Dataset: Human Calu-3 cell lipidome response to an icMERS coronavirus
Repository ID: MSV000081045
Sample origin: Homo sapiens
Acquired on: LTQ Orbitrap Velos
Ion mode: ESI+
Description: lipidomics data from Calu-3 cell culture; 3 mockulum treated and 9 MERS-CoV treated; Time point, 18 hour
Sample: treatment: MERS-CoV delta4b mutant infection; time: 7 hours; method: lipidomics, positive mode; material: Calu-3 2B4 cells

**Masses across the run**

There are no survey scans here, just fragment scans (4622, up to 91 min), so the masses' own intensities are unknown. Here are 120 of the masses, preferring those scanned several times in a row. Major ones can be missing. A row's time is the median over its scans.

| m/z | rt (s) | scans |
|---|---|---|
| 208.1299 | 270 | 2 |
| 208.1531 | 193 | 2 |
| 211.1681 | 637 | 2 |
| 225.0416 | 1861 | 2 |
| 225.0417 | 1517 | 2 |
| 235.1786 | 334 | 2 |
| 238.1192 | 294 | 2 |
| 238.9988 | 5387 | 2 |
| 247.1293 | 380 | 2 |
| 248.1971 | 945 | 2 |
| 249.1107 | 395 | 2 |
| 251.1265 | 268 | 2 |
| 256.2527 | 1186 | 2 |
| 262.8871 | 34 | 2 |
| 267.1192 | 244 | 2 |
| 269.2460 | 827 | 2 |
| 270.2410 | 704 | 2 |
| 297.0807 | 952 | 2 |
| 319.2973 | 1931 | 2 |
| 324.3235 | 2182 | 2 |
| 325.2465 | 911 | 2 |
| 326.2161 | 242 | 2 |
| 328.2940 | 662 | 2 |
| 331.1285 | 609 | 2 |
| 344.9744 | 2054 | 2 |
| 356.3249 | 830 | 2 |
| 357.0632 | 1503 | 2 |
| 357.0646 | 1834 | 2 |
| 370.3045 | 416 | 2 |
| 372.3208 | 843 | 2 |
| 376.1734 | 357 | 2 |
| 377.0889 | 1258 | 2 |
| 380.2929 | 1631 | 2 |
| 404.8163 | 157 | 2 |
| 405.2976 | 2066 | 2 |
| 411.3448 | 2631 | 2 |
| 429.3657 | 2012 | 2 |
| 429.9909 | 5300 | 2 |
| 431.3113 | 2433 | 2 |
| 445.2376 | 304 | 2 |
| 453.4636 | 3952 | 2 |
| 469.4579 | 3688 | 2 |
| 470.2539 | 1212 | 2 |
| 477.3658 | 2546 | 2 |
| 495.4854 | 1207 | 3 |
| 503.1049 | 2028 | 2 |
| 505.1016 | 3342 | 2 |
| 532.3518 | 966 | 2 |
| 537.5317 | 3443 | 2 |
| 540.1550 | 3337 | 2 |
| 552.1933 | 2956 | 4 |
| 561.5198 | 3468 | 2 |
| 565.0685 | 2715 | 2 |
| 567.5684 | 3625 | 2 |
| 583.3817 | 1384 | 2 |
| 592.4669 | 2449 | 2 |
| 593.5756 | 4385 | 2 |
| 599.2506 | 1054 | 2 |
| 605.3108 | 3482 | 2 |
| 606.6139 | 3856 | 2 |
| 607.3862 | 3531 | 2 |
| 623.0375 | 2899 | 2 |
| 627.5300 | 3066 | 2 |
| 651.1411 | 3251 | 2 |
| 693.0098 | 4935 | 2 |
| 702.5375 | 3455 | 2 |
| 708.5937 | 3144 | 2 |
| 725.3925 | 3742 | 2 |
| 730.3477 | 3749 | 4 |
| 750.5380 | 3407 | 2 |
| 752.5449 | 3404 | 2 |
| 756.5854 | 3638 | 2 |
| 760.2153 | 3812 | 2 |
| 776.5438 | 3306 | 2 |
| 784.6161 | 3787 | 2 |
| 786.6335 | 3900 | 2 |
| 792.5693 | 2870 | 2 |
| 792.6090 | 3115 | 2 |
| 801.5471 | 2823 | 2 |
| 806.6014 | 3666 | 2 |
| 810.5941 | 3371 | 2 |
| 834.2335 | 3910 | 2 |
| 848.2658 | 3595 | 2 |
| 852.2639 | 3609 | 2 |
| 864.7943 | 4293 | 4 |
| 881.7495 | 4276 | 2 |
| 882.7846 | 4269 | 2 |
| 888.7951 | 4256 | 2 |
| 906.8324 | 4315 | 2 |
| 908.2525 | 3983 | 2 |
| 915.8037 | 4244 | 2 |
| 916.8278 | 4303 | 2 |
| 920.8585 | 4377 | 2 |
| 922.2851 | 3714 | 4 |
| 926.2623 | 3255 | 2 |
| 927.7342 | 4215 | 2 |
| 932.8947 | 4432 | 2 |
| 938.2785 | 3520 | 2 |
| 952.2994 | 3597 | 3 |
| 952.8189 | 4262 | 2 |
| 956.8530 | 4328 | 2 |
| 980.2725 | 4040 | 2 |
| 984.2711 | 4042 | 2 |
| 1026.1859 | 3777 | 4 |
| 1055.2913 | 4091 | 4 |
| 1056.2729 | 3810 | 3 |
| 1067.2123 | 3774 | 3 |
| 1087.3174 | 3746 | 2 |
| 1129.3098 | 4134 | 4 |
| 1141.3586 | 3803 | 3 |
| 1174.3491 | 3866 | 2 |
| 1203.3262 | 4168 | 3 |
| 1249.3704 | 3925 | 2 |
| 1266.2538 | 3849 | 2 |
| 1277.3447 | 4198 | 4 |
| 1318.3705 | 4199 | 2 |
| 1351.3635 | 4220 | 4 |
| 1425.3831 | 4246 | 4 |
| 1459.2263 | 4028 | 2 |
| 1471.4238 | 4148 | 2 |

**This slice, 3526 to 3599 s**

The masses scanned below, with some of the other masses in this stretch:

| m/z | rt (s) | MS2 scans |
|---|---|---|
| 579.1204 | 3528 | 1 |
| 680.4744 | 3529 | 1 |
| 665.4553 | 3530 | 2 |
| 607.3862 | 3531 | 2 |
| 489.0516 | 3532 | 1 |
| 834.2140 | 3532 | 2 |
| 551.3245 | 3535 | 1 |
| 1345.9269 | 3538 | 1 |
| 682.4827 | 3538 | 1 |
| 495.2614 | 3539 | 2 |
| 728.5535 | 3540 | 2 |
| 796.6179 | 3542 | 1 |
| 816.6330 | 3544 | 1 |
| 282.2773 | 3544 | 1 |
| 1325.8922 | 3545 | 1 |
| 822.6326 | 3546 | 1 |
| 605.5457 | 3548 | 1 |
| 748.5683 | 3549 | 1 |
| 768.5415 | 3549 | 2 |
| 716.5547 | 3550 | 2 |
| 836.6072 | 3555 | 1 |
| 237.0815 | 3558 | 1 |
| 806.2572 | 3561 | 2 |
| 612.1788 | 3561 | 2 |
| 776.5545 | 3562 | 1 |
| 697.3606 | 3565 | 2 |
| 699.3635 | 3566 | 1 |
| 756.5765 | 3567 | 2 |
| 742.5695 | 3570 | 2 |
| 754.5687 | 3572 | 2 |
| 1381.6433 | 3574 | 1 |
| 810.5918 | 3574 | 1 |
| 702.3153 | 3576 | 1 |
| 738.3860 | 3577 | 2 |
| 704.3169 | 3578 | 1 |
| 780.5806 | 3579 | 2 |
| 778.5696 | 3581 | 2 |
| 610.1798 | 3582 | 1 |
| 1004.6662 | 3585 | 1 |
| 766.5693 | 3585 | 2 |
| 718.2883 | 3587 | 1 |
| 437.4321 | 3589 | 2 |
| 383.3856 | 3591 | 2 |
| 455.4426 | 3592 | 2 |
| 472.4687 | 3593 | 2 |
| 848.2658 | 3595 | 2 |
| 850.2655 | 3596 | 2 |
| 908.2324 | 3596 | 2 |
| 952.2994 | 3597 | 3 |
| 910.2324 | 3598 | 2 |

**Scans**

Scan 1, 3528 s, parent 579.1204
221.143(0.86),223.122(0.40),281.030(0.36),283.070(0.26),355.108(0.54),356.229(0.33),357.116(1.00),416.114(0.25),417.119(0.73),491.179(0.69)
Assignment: Reads as siloxane background ion. A better scan would help confirm this. Confidence 0.93.

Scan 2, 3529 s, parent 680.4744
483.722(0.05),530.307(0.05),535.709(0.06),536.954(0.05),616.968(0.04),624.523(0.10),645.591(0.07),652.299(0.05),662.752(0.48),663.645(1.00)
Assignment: Best ion formula, uncertain: C42H67NO4P+. This ion alone may not settle the call. Some main peaks are unassigned, so the spectrum may be mixed.

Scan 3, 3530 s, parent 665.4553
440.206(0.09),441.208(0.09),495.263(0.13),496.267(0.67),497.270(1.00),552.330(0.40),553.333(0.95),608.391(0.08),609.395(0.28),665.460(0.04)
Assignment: Best ion formula, uncertain: C42H64O4P+. The selected precursor is its M+2 isotope peak.

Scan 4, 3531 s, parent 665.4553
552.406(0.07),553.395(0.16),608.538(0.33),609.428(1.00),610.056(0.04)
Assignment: Best ion formula, uncertain: C42H64O4P+. The selected precursor is its M+2 isotope peak.

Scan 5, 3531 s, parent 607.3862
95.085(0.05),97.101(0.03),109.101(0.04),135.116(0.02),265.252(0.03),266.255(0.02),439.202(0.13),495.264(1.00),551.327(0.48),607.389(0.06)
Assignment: Ion C38H56O4P+, likely [M+H]+ of C38H55O4P; structure open. Confidence 0.81.
Annotated peaks: 95.085 C7H11+; 439.202 C26H32O4P+; 495.264 C30H40O4P+; 551.327 C34H48O4P+ loss of C4H8; 607.389 C38H56O4P+ precursor
Possible structures for C38H55O4P [M+H]+ (probability): 0.15 CC(C)(C)c1ccc(OP(=O)(Oc2ccc(C(C)(C)C)cc2C(C)(C)C)Oc2ccc(C(C)(C)C)cc2C(C)(C)C)cc1 (in silico); 0.06 (2-tert-butylphenyl) bis(2,4-ditert-butylphenyl) phosphate, CC(C)(C)c1ccc(OP(=O)(Oc2ccccc2C(C)(C)C)Oc2ccc(C(C)(C)C)cc2C(C)(C)C)c(C(C)(C)C)c1; 0.79 other

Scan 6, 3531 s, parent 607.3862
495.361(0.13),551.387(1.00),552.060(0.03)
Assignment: Best ion formula, uncertain: C38H56O4P+. A better scan would help confirm this. Some main peaks are unassigned, so the spectrum may be mixed.

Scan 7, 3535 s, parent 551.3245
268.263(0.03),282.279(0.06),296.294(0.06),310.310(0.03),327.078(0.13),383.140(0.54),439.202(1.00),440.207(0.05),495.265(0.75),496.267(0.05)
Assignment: Tentatively bis(2,4-ditert-butylphenyl) phenyl phosphate, CC(C)(C)c1ccc(OP(=O)(Oc2ccccc2)Oc2ccc(C(C)(C)C)cc2C(C)(C)C)c(C(C)(C)C)c1 (C34H47O4P, [M+H]+). Confidence 0.55. Likely class: Organic phosphoric acids and derivatives.
Annotated peaks: 327.078 C18H16O4P+; 383.140 C22H24O4P+; 439.202 C26H32O4P+; 495.265 C30H40O4P+ loss of C4H8
Possible structures for C34H47O4P [M+H]+ (probability): 0.55 bis(2,4-ditert-butylphenyl) phenyl phosphate, CC(C)(C)c1ccc(OP(=O)(Oc2ccccc2)Oc2ccc(C(C)(C)C)cc2C(C)(C)C)c(C(C)(C)C)c1; 0.45 other

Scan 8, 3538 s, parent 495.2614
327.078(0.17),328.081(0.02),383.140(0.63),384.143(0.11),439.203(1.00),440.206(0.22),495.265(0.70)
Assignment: The ion is C30H40O4P+. Confidence 1.00.
Annotated peaks: 327.078 C18H16O4P+; 383.140 C22H24O4P+; 439.203 C26H32O4P+ loss of C4H8; 495.265 C30H40O4P+ precursor

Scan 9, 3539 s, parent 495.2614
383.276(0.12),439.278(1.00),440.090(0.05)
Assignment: The ion is C30H40O4P+. A better scan would help confirm this.

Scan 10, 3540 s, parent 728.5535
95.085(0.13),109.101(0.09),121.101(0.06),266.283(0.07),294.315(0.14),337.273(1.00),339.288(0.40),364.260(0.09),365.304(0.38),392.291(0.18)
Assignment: Ion C41H79NO7P+, likely [M+H]+ of C41H78NO7P; structure open. Confidence 0.99. Likely class: Glycerophospholipids.
Annotated peaks: 95.085 C7H11+; 109.101 C8H13+; 121.101 C9H13+; 266.283 C18H36N+; 294.315 C20H40N+; 337.273 C21H37O3+; 339.288 C21H39O3+; 364.260 C18H39NO4P+; 365.304 C23H41O3+; 392.291 C20H43NO4P+

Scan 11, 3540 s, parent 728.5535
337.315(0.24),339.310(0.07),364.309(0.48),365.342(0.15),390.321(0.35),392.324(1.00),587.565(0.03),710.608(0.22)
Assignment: Best ion formula, uncertain: C41H79NO7P+. A better scan would help confirm this. Some main peaks are unassigned, so the spectrum may be mixed.

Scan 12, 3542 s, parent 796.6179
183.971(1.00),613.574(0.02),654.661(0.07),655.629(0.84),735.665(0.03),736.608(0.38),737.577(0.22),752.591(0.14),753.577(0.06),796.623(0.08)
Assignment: Best ion formula, uncertain: C46H87NO7P+. A better scan would help confirm this.

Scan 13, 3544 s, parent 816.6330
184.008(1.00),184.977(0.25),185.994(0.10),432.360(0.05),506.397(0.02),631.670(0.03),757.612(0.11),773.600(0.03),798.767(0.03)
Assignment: Best ion formula, uncertain: C46H89NO8P+. The selected precursor is its M+2 isotope peak.

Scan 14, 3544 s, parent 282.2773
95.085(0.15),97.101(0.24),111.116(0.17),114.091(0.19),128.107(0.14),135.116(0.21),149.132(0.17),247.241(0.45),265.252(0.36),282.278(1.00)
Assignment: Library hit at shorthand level: FA 18:1 amide | C18H35NO | [M+H]+.
Annotated peaks: 95.085 C7H11+; 97.101 C7H13+; 111.116 C8H15+; 114.091 C6H12NO+; 128.107 C7H14NO+; 135.116 C10H15+; 149.132 C11H17+; 247.241 C18H31+ loss of H2O + NH3; 265.252 C18H33O+ loss of NH3; 282.278 C18H36NO+ precursor

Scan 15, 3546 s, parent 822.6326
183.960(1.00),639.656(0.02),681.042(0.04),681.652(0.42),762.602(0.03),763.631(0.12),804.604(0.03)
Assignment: Best ion formula, uncertain: C48H89NO7P+. A better scan would help confirm this.

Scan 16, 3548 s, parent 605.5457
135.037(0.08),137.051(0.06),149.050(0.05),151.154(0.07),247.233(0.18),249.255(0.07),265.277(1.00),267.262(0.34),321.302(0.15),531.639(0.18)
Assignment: The ion is C39H73O4+. A better scan would help confirm this.

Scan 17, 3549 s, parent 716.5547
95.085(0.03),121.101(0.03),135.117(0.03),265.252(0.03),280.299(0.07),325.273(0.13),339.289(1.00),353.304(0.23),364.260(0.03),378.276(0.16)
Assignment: Ion C40H79NO7P+, likely [M+H]+ of C40H78NO7P; structure open. Confidence 1.00.
Annotated peaks: 280.299 C19H38N+; 325.273 C20H37O3+; 339.289 C21H39O3+; 353.304 C22H41O3+; 378.276 C19H41NO4P+

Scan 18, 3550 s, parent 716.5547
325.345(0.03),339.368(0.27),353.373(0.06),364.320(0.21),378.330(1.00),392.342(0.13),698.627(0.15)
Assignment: Best ion formula, uncertain: C40H79NO7P+. A better scan would help confirm this.

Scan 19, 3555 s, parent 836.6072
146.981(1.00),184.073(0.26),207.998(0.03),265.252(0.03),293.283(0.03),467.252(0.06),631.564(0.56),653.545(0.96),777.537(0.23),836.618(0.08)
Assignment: Ion C46H88NNaO8P+, likely [M+Na]+ of C46H88NO8P; structure open. A better scan would help confirm this. Confidence 0.80.
Annotated peaks: 146.981 C2H5NaO4P+; 467.252 C23H41NaO6P+; 777.537 C43H79NaO8P+ loss of C3H9N; 836.618 C46H88NNaO8P+ precursor

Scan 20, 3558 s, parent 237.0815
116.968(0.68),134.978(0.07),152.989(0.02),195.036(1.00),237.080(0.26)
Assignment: Reads as inorganic or metal-containing ion. Confidence 0.93.

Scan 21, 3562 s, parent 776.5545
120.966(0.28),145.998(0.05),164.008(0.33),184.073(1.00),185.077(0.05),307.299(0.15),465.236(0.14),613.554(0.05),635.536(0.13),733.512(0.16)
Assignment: Best ion formula, uncertain: C43H80NNaO7P+. Confidence 0.54.
Annotated peaks: 145.998 C2H6NNaO3P+; 164.008 C2H8NNaO4P+; 307.299 C21H39O+; 465.236 C23H39NaO6P+; 613.554 C41H73O3+; 733.512 C41H75NaO7P+ loss of C2H5N

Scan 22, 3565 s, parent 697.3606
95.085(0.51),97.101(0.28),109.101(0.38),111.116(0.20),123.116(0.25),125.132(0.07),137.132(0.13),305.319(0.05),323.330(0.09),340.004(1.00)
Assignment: Fragments with one fitting formula: 137.132 C10H17+, 125.132 C9H17+, 123.116 C9H15+, 111.116 C8H15+, 109.101 C8H13+, 97.101 C7H13+, 95.085 C7H11+. Ranked ion formulas (unconfirmed): C33H53N4O12+, score 0.09. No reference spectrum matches.

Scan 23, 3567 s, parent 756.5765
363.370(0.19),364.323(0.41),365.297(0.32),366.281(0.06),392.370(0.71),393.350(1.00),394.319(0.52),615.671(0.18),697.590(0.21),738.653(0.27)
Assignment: The ion is C43H81NO7P+. The selected precursor is its M+2 isotope peak.

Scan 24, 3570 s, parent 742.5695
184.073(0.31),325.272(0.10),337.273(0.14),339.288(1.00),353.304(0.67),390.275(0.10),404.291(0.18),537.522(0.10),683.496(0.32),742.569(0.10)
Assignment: Best ion formula, uncertain: C42H81NO7P+.
Annotated peaks: 184.073 C5H15NO4P+; 325.272 C20H37O3+; 337.273 C21H37O3+; 339.288 C21H39O3+; 353.304 C22H41O3+; 390.275 C20H41NO4P+; 404.291 C21H43NO4P+; 537.522 C35H69O3+; 742.569 C42H81NO7P+ precursor

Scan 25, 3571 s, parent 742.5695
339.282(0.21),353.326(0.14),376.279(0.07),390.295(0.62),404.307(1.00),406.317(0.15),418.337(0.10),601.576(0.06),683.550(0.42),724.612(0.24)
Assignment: Best ion formula, uncertain: C42H81NO7P+.

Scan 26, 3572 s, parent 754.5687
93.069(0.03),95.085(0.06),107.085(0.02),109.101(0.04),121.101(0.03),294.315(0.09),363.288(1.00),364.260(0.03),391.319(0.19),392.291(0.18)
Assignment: The ion is C43H81NO7P+. Confidence 1.00. Likely class: Glycerophospholipids.
Annotated peaks: 95.085 C7H11+; 294.315 C20H40N+; 363.288 C23H39O3+; 391.319 C25H43O3+; 392.291 C20H43NO4P+

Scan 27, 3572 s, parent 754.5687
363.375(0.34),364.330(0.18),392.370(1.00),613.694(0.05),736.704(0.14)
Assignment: The ion is C43H81NO7P+. A better scan would help confirm this. Some main peaks are unassigned, so the spectrum may be mixed.

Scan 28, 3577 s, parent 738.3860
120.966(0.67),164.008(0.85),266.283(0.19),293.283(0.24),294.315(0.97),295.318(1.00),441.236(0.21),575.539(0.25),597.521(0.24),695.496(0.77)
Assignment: No confident formula. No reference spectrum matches.

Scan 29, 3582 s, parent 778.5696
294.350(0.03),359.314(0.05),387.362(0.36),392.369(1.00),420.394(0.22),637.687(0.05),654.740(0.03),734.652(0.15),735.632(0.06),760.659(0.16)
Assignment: Best ion formula, uncertain: C45H81NO7P+. A better scan would help confirm this.

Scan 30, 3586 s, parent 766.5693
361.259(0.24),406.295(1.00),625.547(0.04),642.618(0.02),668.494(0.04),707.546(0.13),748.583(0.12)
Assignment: The ion is C44H81NO7P+. A better scan would help confirm this. Confidence 0.95.
Annotated peaks: 361.259 C22H35NO3+•; 406.295 C24H40NO4+

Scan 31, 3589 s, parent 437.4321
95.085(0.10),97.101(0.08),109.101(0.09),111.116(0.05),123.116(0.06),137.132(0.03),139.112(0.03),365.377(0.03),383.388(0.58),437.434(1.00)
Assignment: Best ion formula, uncertain: C29H57O2+. This ion alone may not settle the call. Confidence 0.56.
Annotated peaks: 95.085 C7H11+; 97.101 C7H13+; 109.101 C8H13+; 111.116 C8H15+; 123.116 C9H15+; 137.132 C10H17+; 139.112 C9H15O+; 365.377 C25H49O+ loss of C4H8O; 383.388 C25H51O2+ loss of C4H6; 437.434 C29H57O2+ precursor

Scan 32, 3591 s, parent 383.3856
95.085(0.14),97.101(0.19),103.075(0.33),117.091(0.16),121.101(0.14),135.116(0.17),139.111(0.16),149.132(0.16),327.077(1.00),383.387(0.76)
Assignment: Ion C25H51O2+, likely [M+H]+ of C25H50O2; structure open. Confidence 0.87.
Annotated peaks: 95.085 C7H11+; 97.101 C7H13+; 103.075 C5H11O2+; 117.091 C6H13O2+; 121.101 C9H13+; 135.116 C10H15+; 139.111 C9H15O+; 149.132 C11H17+; 383.387 C25H51O2+ precursor
Possible structures for C25H50O2 [M+H]+ (probability): 0.38 Methyl tetracosanoate, CCCCCCCCCCCCCCCCCCCCCCCC(=O)OC; 0.62 other

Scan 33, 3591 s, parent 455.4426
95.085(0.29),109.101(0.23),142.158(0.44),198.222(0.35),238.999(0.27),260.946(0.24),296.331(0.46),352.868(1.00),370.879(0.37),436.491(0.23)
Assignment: Best ion formula, uncertain: C29H59O3+. A better scan would help confirm this.

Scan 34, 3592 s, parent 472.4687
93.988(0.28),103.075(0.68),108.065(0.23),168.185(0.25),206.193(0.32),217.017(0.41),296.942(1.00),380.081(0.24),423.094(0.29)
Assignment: Best ion formula, uncertain: C29H62NO3+. A better scan would help confirm this.

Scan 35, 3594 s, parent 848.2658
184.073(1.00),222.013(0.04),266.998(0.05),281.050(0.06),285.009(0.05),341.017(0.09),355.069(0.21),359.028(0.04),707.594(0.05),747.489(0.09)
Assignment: Reads as siloxane background ion. Confidence 0.95.

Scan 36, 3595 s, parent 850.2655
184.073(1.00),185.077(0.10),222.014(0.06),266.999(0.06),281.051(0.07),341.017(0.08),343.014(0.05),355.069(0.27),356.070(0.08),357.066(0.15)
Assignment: Reads as siloxane background ion. Confidence 0.95.

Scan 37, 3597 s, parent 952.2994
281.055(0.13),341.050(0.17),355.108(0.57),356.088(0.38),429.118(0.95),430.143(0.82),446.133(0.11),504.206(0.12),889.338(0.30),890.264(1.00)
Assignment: Reads as siloxane background ion. A better scan would help confirm this. Confidence 0.93.

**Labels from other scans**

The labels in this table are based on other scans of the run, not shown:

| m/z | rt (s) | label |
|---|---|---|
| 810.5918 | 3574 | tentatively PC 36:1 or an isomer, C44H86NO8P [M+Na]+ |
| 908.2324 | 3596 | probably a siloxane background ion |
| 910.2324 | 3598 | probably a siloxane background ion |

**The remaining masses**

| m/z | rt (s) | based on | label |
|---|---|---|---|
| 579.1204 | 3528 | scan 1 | probably a siloxane background ion |
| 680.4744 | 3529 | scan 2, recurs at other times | tentatively C42H67NO4P+ (the spectrum may be mixed) (perhaps background, or a peak's tail) |
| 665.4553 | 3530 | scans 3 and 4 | perhaps an isotope peak of C42H64O4P+ |
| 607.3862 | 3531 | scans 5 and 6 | probably C38H55O4P [M+H]+ |
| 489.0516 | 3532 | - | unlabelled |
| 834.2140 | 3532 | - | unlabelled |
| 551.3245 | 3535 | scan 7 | tentatively bis(2,4-ditert-butylphenyl) phenyl phosphate, C34H47O4P [M+H]+, usually a lab contaminant |
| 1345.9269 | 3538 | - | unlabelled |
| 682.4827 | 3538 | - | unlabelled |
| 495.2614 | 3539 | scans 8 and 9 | C30H40O4P+ |
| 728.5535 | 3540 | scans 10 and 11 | probably C41H78NO7P [M+H]+ |
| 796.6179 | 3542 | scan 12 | tentatively C46H87NO7P+ |
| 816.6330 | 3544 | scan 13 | perhaps an isotope peak of C46H89NO8P+ |
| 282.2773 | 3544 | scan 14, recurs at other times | putatively FA 18:1 amide, C18H35NO [M+H]+, usually a lab contaminant (perhaps background, or a peak's tail) |
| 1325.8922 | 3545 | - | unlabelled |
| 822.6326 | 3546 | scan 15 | tentatively C48H89NO7P+ |
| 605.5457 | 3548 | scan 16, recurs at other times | probably C39H73O4+ (perhaps background, or a peak's tail) |
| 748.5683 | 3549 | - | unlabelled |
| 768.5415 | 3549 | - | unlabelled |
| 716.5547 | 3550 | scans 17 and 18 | probably C40H78NO7P [M+H]+ |
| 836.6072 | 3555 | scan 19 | probably C46H88NO8P [M+Na]+ |
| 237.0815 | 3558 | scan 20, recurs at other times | probably an inorganic or metal-containing ion (perhaps background, or a peak's tail) |
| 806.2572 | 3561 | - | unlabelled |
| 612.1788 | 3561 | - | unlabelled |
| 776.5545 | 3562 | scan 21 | tentatively C43H80NNaO7P+ |
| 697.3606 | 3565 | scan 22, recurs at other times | unlabelled (perhaps background, or a peak's tail) |
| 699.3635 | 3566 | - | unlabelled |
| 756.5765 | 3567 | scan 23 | perhaps an isotope peak of C43H81NO7P+ |
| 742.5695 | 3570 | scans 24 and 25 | tentatively C42H81NO7P+ |
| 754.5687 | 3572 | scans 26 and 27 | C43H81NO7P+ |
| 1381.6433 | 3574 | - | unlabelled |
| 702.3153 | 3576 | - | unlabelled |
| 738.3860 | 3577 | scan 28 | unlabelled |
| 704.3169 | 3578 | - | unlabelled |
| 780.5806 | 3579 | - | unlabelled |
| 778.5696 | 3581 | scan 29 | tentatively C45H81NO7P+ |
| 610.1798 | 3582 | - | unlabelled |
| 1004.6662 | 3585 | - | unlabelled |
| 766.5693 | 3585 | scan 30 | probably C44H81NO7P+ |
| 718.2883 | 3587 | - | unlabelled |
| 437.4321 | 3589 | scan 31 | tentatively C29H57O2+ |
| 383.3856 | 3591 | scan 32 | probably C25H50O2 [M+H]+ |
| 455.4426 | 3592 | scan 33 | tentatively C29H59O3+ |
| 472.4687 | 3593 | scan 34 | tentatively C29H62NO3+ |
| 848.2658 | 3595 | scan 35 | probably a siloxane background ion |
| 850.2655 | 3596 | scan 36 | probably a siloxane background ion |
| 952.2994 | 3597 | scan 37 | probably a siloxane background ion |